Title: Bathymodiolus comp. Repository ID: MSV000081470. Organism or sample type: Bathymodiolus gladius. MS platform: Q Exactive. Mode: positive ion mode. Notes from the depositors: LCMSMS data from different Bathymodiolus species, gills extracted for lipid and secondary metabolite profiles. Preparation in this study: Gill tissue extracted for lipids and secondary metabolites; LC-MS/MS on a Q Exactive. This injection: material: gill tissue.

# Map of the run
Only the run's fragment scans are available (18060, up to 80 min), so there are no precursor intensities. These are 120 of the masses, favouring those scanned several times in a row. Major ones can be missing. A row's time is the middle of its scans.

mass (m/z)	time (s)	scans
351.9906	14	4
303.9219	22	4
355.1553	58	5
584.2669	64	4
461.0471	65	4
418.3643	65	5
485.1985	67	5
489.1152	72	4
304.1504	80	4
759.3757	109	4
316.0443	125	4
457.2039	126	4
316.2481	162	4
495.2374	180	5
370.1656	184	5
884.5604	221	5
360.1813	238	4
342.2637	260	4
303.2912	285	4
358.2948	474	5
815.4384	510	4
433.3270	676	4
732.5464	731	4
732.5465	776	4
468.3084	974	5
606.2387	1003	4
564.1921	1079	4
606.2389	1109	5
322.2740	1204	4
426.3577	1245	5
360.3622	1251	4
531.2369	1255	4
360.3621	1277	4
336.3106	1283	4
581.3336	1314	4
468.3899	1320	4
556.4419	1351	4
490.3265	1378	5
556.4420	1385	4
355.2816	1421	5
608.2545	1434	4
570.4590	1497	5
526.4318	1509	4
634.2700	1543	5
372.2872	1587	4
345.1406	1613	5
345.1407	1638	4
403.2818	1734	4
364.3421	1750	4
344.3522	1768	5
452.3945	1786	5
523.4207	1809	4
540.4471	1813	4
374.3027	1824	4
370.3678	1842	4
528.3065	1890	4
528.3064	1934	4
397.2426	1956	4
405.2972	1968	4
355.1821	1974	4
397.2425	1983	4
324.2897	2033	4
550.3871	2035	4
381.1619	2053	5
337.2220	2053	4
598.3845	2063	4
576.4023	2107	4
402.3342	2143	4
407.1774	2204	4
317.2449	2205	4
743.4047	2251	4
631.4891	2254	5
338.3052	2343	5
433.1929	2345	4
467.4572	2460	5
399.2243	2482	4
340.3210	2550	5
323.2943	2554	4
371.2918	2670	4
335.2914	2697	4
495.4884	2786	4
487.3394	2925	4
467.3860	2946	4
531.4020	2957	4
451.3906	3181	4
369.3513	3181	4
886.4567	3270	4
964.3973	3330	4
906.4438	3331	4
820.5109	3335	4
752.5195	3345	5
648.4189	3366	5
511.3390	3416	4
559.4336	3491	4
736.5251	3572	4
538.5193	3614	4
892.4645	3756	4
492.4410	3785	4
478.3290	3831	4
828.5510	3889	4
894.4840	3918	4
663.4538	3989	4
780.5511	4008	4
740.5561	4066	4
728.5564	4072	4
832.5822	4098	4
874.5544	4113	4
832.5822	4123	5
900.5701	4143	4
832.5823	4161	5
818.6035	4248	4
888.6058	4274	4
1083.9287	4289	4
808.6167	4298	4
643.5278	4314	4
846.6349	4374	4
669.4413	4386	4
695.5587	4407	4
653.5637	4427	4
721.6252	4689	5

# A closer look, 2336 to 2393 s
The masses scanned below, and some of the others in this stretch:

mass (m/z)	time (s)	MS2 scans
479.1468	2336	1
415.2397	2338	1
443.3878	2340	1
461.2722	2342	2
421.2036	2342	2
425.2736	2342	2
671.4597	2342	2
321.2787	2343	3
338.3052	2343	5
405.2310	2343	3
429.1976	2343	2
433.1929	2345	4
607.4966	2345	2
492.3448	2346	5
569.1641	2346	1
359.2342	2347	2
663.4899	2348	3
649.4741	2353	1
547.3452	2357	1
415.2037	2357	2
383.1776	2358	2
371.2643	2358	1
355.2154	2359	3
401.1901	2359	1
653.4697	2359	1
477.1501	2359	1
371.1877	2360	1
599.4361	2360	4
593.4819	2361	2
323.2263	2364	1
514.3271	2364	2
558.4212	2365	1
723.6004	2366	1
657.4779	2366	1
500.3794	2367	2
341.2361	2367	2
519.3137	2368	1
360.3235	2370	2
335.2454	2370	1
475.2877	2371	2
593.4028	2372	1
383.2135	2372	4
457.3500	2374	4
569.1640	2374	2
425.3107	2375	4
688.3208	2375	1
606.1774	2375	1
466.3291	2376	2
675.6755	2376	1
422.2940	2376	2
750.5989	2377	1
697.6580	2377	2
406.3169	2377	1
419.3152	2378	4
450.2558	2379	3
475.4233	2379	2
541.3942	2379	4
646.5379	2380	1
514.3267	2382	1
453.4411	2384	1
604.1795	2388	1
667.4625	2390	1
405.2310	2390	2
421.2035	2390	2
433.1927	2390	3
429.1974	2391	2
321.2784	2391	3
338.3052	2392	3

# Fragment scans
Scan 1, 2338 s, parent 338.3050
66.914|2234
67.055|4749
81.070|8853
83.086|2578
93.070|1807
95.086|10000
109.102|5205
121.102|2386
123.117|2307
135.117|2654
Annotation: Ion C21H40NO2+, likely [M+NH4]+ of C21H36O2; structure open. (p = 0.88).
Peaks: m/z 135.117 C10H15+; m/z 123.117 C9H15+; m/z 121.102 C9H13+; m/z 109.102 C8H13+; m/z 95.086 C7H11+; m/z 93.070 C7H9+; m/z 83.086 C6H11+; m/z 81.070 C6H9+; m/z 67.055 C5H7+

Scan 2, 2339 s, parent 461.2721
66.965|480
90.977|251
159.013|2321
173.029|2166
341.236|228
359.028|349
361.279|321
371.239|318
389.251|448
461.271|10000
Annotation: Best ion formula, uncertain: C21H42NaO9+. The call may need more than this one scan.

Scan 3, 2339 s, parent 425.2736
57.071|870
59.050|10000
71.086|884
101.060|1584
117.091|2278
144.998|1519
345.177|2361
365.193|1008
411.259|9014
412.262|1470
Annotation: Low-mass fragments fit 117.091 C6H13O2+, 101.060 C5H9O2+, 71.086 C5H11+.

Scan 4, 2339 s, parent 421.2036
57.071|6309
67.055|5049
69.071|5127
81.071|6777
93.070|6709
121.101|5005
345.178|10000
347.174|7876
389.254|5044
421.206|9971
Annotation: Low-mass fragments fit 121.101 C9H13+, 93.070 C7H9+, 81.071 C6H9+, 69.071 C5H9+.

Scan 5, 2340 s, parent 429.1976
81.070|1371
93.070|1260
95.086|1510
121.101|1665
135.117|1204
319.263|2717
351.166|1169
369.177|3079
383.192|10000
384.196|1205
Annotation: Neutral losses: CH2O2 to 383.192, C2H4O2 to 369.177. Low-mass fragments fit 135.117 C10H15+, 121.101 C9H13+, 95.086 C7H11+, 93.070 C7H9+, 81.070 C6H9+. Formula candidates: C17H33O12+, score 0.35.

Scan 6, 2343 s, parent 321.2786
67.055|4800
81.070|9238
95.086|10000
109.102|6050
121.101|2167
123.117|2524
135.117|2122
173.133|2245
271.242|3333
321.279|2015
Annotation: Elutes with scan 1, and together they fit one molecule, C21H36O2, as [M+NH4]+ there and [M+H]+ here. The ion is then C21H37O2+.
Peaks: m/z 321.279 precursor; m/z 271.242 C20H31+; m/z 173.133 C13H17+; m/z 135.117 C10H15+ (C11H22O2 lost); m/z 123.117 C9H15+ (C12H22O2 lost); m/z 121.101 C9H13+; m/z 109.102 C8H13+; m/z 95.086 C7H11+; m/z 81.070 C6H9+; m/z 67.055 C5H7+

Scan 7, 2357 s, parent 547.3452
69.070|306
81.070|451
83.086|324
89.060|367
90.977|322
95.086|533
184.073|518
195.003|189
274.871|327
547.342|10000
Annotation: Low-mass fragments fit 95.086 C7H11+, 89.060 C4H9O2+, 83.086 C6H11+, 81.070 C6H9+, 69.070 C5H9+. Often a marker: 89.060 (polyethylene glycol unit); isomers are possible. Formula candidates: C26H52NaO10+, score 0.18.

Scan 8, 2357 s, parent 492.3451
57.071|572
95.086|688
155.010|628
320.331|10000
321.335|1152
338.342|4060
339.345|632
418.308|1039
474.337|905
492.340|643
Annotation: Composition C25H51NO6P+; not identified further.

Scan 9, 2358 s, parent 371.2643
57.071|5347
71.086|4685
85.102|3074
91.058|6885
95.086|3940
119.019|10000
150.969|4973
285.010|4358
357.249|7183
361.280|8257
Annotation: Low-mass fragments fit 95.086 C7H11+, 85.102 C6H13+, 71.086 C5H11+.

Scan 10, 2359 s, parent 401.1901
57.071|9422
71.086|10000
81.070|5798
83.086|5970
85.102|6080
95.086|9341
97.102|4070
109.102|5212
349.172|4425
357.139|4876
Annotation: Low-mass fragments fit 109.102 C8H13+, 97.102 C7H13+, 95.086 C7H11+, 85.102 C6H13+, 83.086 C6H11+, 81.070 C6H9+, 71.086 C5H11+.

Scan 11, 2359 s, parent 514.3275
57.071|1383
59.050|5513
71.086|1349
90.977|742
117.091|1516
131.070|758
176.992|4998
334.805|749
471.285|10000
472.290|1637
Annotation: A weak lead: LPE O-20:2, C25H50NO6P, [M+Na]+. (p = 0.68).
Peaks: m/z 471.285 C23H45NaO6P+ (C2H5N lost); m/z 176.992 C3H7NaO5P+; m/z 131.070 C6H11O3+; m/z 117.091 C6H13O2+; m/z 71.086 C5H11+; m/z 59.050 C3H7O+; m/z 57.071 C4H9+

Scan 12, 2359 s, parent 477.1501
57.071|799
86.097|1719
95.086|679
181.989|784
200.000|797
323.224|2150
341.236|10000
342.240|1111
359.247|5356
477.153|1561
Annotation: Low-mass fragments fit 95.086 C7H11+, 86.097 C5H12N+.

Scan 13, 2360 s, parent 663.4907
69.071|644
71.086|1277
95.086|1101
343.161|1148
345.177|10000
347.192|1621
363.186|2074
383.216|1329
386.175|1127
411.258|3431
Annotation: Low-mass fragments fit 95.086 C7H11+, 71.086 C5H11+, 69.071 C5H9+.

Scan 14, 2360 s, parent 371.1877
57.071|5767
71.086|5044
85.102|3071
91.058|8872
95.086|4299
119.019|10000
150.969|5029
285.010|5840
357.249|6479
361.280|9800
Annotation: Low-mass fragments fit 95.086 C7H11+, 85.102 C6H13+, 71.086 C5H11+.

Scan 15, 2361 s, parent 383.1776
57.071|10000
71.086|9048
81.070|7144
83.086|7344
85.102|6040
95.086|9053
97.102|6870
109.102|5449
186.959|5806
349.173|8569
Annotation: Low-mass fragments fit 109.102 C8H13+, 97.102 C7H13+, 95.086 C7H11+, 85.102 C6H13+, 83.086 C6H11+, 81.070 C6H9+, 71.086 C5H11+.

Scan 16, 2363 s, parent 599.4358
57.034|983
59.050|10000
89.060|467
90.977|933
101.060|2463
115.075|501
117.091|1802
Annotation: [M+H]+ of C30H62O11; a weak lead is CC(O)COC(C)COC(C)COC(C)COC(C)COCC(C)OCC(C)OCC(C)OCC(C)OCC(C)O or something close to it. (p = 0.52). Likely class: Organooxygen compounds.
Peaks: m/z 117.091 C6H13O2+; m/z 115.075 C6H11O2+; m/z 101.060 C5H9O2+; m/z 89.060 C4H9O2+; m/z 59.050 C3H7O+; m/z 57.034 C3H5O+

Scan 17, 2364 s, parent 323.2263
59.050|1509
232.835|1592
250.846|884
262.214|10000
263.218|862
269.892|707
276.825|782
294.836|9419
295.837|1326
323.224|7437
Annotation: Not annotated.

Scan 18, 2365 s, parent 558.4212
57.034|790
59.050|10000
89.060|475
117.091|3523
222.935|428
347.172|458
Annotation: Tentatively PPG (9), CC(O)COC(C)COC(C)COC(C)COC(C)COC(C)COC(C)COC(C)COC(C)CO (C27H56O10, [M+NH4]+). (p = 0.56). Likely class: Organooxygen compounds.
Chance of each structure for C27H56O10 [M+NH4]+: PPG (9), CC(O)COC(C)COC(C)COC(C)COC(C)COC(C)COC(C)COC(C)COC(C)CO (0.56); other (0.44)
Peaks: m/z 117.091 C6H13O2+; m/z 89.060 C4H9O2+; m/z 59.050 C3H7O+; m/z 57.034 C3H5O+

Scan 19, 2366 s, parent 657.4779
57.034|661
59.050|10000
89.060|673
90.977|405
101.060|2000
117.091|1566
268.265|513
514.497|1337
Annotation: Likely PPG (11), CC(O)COC(C)COC(C)COC(C)COC(C)COC(C)COC(C)COC(C)COC(C)COC(C)COC(C)CO (C33H68O12, [M+H]+). (p = 0.85). Likely class: Organooxygen compounds.
Chance of each structure for C33H68O12 [M+H]+: PPG (11), CC(O)COC(C)COC(C)COC(C)COC(C)COC(C)COC(C)COC(C)COC(C)COC(C)COC(C)CO (0.85); other (0.15)
Peaks: m/z 117.091 C6H13O2+; m/z 101.060 C5H9O2+; m/z 89.060 C4H9O2+; m/z 59.050 C3H7O+; m/z 57.034 C3H5O+

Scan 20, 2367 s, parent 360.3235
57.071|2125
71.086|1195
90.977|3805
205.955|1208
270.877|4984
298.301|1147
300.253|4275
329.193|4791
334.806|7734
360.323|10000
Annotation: Composition C22H43NNaO+; not identified further. This ion alone may not settle the call.

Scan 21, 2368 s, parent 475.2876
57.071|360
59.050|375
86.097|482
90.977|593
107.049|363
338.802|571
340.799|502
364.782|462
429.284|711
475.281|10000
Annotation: Neutral losses: CH2O2 to 429.284. Low-mass fragments fit 107.049 C7H7O+, 86.097 C5H12N+. Often a marker: 86.097 (leucine or isoleucine immonium); isomers are possible.

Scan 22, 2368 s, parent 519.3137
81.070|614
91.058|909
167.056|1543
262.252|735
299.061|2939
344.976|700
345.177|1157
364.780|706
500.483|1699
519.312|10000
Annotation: Reads as siloxane background ion. This scan alone may not settle the call. (p = 0.93)

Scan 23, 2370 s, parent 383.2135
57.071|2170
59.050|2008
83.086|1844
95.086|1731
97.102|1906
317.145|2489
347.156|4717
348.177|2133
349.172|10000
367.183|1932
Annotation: Neutral losses: H2O + NH3 to 348.177. Low-mass fragments fit 97.102 C7H13+, 95.086 C7H11+, 83.086 C6H11+.

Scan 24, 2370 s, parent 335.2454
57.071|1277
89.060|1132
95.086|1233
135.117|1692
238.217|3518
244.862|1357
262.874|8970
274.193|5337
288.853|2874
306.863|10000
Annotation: Low-mass fragments fit 135.117 C10H15+, 95.086 C7H11+, 89.060 C4H9O2+.

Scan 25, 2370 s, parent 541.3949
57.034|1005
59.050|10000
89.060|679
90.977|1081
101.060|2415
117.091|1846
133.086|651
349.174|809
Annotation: Tentatively PPG (9), CC(O)COC(C)COC(C)COC(C)COC(C)COC(C)COC(C)COC(C)COC(C)CO (C27H56O10, [M+H]+). (p = 0.62). Likely class: Organooxygen compounds.
Chance of each structure for C27H56O10 [M+H]+: PPG (9), CC(O)COC(C)COC(C)COC(C)COC(C)COC(C)COC(C)COC(C)COC(C)CO (0.62); other (0.38)
Peaks: m/z 133.086 C6H13O3+; m/z 117.091 C6H13O2+; m/z 101.060 C5H9O2+; m/z 89.060 C4H9O2+; m/z 59.050 C3H7O+; m/z 57.034 C3H5O+

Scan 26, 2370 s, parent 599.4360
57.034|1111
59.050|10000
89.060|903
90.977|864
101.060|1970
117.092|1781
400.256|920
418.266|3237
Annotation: [M+H]+ of C30H62O11; a weak lead is CC(O)COC(C)COC(C)COC(C)COC(C)COCC(C)OCC(C)OCC(C)OCC(C)OCC(C)O or something close to it. (p = 0.52). Likely class: Organooxygen compounds.
Peaks: m/z 117.092 C6H13O2+; m/z 101.060 C5H9O2+; m/z 89.060 C4H9O2+; m/z 59.050 C3H7O+; m/z 57.034 C3H5O+

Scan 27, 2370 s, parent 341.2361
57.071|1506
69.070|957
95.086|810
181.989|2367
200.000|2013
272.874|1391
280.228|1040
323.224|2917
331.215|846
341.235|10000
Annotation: Low-mass fragments fit 95.086 C7H11+, 69.070 C5H9+.

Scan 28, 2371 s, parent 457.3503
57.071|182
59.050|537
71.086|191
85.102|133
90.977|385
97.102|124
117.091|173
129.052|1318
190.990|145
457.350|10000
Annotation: Low-mass fragments fit 117.091 C6H13O2+, 97.102 C7H13+, 85.102 C6H13+, 71.086 C5H11+.

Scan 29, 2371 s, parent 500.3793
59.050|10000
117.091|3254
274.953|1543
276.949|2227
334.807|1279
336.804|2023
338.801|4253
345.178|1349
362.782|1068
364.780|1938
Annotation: Best ion formula, uncertain: C24H54NO9+. This scan alone may not settle the call. Some main peaks are unassigned, so the spectrum may be mixed.

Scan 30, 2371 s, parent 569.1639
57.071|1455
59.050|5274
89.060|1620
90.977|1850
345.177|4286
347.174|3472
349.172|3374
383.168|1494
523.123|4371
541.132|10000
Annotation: Neutral losses: C2H6O to 523.123. Low-mass fragments fit 89.060 C4H9O2+, 59.050 C3H7O+. Often a marker: 89.060 (polyethylene glycol unit); isomers are possible.

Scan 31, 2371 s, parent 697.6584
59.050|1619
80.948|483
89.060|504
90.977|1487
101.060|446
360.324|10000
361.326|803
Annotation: Best ion formula, uncertain: C44H86N2NaO2+.

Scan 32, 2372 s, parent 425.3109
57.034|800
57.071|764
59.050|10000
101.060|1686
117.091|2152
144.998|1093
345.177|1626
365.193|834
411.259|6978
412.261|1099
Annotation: Likely PPG (7), CC(O)COC(C)COC(C)COC(C)COC(C)COC(C)COC(C)CO or a close isomer (C21H44O8, [M+H]+). (p = 0.85). Likely class: Organooxygen compounds.
Chance of each structure for C21H44O8 [M+H]+: PPG (7), CC(O)COC(C)COC(C)COC(C)COC(C)COC(C)COC(C)CO (0.33); CC(O)COCC(C)OCC(C)OCC(C)OCC(C)OCC(C)OCC(C)O (0.06); other (0.61)
Peaks: m/z 117.091 C6H13O2+; m/z 101.060 C5H9O2+; m/z 59.050 C3H7O+; m/z 57.071 C4H9+; m/z 57.034 C3H5O+

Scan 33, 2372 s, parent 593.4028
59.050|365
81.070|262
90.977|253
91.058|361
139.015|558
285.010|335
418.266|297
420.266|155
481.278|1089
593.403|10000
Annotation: Ion C32H58NaO8+, likely [M+Na]+ of C32H58O8; structure open. (p = 0.71).
Chance of each structure for C32H58O8 [M+Na]+: tris(2-ethylhexyl) 2-acetyloxypropane-1,2,3-tricarboxylate, CCCCC(CC)COC(=O)CC(CC(=O)OCC(CC)CCCC)(OC(C)=O)C(=O)OCC(CC)CCCC (0.38); bis(1-octan-2-yloxy-1-oxopropan-2-yl) decanedioate, CCCCCCC(C)OC(=O)C(C)OC(=O)CCCCCCCCC(=O)OC(C)C(=O)OC(C)CCCCCC (0.04); other (0.58)
Peaks: m/z 593.403 precursor; m/z 481.278 C24H42NaO8+ (C8H16 lost); m/z 81.070 C6H9+; m/z 59.050 C3H7O+

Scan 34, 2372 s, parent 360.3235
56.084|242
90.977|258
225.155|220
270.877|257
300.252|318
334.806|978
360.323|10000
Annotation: Composition C22H43NNaO+; not identified further. This ion alone may not settle the call.

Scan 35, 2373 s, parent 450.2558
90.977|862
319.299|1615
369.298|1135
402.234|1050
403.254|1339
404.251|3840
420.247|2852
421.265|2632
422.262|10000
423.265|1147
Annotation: Neutral losses: CO to 422.262, CH2O to 420.247, CH2O2 to 404.251.

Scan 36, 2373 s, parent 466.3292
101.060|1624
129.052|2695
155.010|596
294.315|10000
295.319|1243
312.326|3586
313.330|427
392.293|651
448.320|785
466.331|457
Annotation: Composition C23H49NO6P+; not identified further.

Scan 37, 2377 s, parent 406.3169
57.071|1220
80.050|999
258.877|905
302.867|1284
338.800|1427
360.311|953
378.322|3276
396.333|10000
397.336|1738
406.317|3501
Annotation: Low-mass fragments fit 80.050 C5H6N+.

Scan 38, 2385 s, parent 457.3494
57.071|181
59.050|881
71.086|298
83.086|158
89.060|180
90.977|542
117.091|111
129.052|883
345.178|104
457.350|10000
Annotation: Low-mass fragments fit 117.091 C6H13O2+, 89.060 C4H9O2+, 83.086 C6H11+, 71.086 C5H11+. Often a marker: 89.060 (polyethylene glycol unit); isomers are possible.

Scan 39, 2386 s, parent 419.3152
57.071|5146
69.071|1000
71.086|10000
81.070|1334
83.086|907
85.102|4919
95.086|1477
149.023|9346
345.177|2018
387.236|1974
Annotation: [M+H]+ of C26H42O4; a weak lead is Diisononyl phthalate, CC(C)CCCCCCOC(=O)c1ccccc1C(=O)OCCCCCCC(C)C or something close to it. (p = 0.68). Likely class: Benzene and substituted derivatives.
Chance of each structure for C26H42O4 [M+H]+: Diisononyl phthalate, CC(C)CCCCCCOC(=O)c1ccccc1C(=O)OCCCCCCC(C)C (0.31); Dinonyl phthalate, CCCCCCCCCOC(=O)c1ccccc1C(=O)OCCCCCCCCC (0.05); Bis(3,5,5-trimethylhexyl) phthalate, CC(CCOC(=O)c1ccccc1C(=O)OCCC(C)CC(C)(C)C)CC(C)(C)C (0.05); Maxacalcitol, C=C1C(=CC=C2CCCC3(C)C2CCC3C(C)OCCC(C)(C)O)CC(O)CC1O (0.04); other (0.55)
Peaks: m/z 149.023 C8H5O3+; m/z 95.086 C7H11+; m/z 85.102 C6H13+; m/z 83.086 C6H11+; m/z 81.070 C6H9+; m/z 71.086 C5H11+; m/z 69.071 C5H9+; m/z 57.071 C4H9+

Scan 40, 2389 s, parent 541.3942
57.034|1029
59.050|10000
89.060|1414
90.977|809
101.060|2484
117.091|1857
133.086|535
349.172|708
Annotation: Tentatively PPG (9), CC(O)COC(C)COC(C)COC(C)COC(C)COC(C)COC(C)COC(C)COC(C)CO (C27H56O10, [M+H]+). (p = 0.62). Likely class: Organooxygen compounds.
Chance of each structure for C27H56O10 [M+H]+: PPG (9), CC(O)COC(C)COC(C)COC(C)COC(C)COC(C)COC(C)COC(C)COC(C)CO (0.62); other (0.38)
Peaks: m/z 133.086 C6H13O3+; m/z 117.091 C6H13O2+; m/z 101.060 C5H9O2+; m/z 89.060 C4H9O2+; m/z 59.050 C3H7O+; m/z 57.034 C3H5O+

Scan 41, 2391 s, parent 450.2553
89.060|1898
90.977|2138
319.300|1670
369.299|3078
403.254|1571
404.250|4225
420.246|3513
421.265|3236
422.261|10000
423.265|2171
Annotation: Neutral losses: CO to 422.261, CH2O to 420.246. Low-mass fragments fit 89.060 C4H9O2+. Often a marker: 89.060 (polyethylene glycol unit); isomers are possible.

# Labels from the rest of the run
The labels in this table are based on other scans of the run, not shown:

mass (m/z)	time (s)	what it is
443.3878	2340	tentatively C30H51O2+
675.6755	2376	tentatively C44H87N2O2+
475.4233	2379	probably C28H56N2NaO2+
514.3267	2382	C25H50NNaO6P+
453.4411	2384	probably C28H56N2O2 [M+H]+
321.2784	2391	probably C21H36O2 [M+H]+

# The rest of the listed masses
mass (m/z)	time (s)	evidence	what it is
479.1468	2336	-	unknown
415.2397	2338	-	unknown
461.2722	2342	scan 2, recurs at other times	tentatively C21H42NaO9+ (perhaps background, or a peak's tail)
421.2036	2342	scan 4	unknown
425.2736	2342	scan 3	unknown
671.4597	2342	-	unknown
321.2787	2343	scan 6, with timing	probably [M+H]+ of the molecule that gives 338.3052 (C21H36O2)
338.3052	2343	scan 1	probably C21H36O2 [M+NH4]+
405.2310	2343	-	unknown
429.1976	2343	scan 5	unknown
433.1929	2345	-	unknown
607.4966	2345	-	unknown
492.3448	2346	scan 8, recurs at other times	probably C25H51NO6P+ (perhaps background, or a peak's tail)
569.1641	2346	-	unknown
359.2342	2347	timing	probably [M+K]+ of the molecule that gives 338.3052 (C21H36O2)
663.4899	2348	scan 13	unknown
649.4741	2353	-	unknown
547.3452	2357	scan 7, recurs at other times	unknown (perhaps background, or a peak's tail)
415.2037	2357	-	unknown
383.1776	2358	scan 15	unknown
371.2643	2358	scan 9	unknown
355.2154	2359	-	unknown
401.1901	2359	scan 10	unknown
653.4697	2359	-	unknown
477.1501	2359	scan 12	unknown
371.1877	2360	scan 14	unknown
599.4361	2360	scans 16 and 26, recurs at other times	tentatively CC(O)COC(C)COC(C)COC(C)COC(C)COCC(C)OCC(C)OCC(C)OCC(C)OCC(C)O or an isomer, C30H62O11 [M+H]+, usually a lab contaminant (perhaps background, or a peak's tail)
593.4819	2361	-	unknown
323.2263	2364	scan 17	unknown
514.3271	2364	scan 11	tentatively LPE O-20:2, C25H50NO6P [M+Na]+
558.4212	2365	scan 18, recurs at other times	tentatively PPG (9), C27H56O10 [M+NH4]+, usually a lab contaminant (perhaps background, or a peak's tail)
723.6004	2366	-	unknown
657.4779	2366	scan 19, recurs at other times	likely PPG (11), C33H68O12 [M+H]+, usually a lab contaminant (perhaps background, or a peak's tail)
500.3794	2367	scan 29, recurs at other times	tentatively C24H54NO9+ (the spectrum may be mixed) (perhaps background, or a peak's tail)
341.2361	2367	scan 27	unknown
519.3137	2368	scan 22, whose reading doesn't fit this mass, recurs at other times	unknown (perhaps background, or a peak's tail)
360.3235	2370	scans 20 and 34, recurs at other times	probably C22H43NNaO+ (perhaps background, or a peak's tail)
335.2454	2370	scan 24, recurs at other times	unknown (perhaps background, or a peak's tail)
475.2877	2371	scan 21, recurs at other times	unknown (perhaps background, or a peak's tail)
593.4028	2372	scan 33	probably C32H58O8 [M+Na]+
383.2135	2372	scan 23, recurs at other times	unknown (perhaps background, or a peak's tail)
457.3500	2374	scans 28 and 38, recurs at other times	unknown (perhaps background, or a peak's tail)
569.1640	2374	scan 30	unknown
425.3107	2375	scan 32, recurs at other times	likely PPG (7) or an isomer, C21H44O8 [M+H]+, usually a lab contaminant (perhaps background, or a peak's tail)
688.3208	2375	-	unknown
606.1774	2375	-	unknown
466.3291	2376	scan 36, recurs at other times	probably C23H49NO6P+ (perhaps background, or a peak's tail)
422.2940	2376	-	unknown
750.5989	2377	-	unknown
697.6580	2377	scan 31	tentatively C44H86N2NaO2+
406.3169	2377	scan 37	unknown
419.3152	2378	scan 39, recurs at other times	tentatively Diisononyl phthalate or an isomer, C26H42O4 [M+H]+, usually a lab contaminant (perhaps background, or a peak's tail)
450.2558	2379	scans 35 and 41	unknown
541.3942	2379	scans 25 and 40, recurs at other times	tentatively PPG (9), C27H56O10 [M+H]+, usually a lab contaminant (perhaps background, or a peak's tail)
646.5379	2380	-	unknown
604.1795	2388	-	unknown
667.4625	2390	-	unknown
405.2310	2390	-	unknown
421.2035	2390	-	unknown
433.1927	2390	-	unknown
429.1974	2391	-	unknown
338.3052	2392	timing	probably [M+NH4]+ of the molecule that gives 321.2784 (C21H36O2)

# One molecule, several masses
- At 2343 s, 3 masses probably come from one molecule, C21H36O2: 338.3052 [M+NH4]+, 321.2787 [M+H]+ and 359.2342 [M+K]+.
- At 2391 s, 2 masses probably come from one molecule, C21H36O2: 321.2784 [M+H]+ and 338.3052 [M+NH4]+.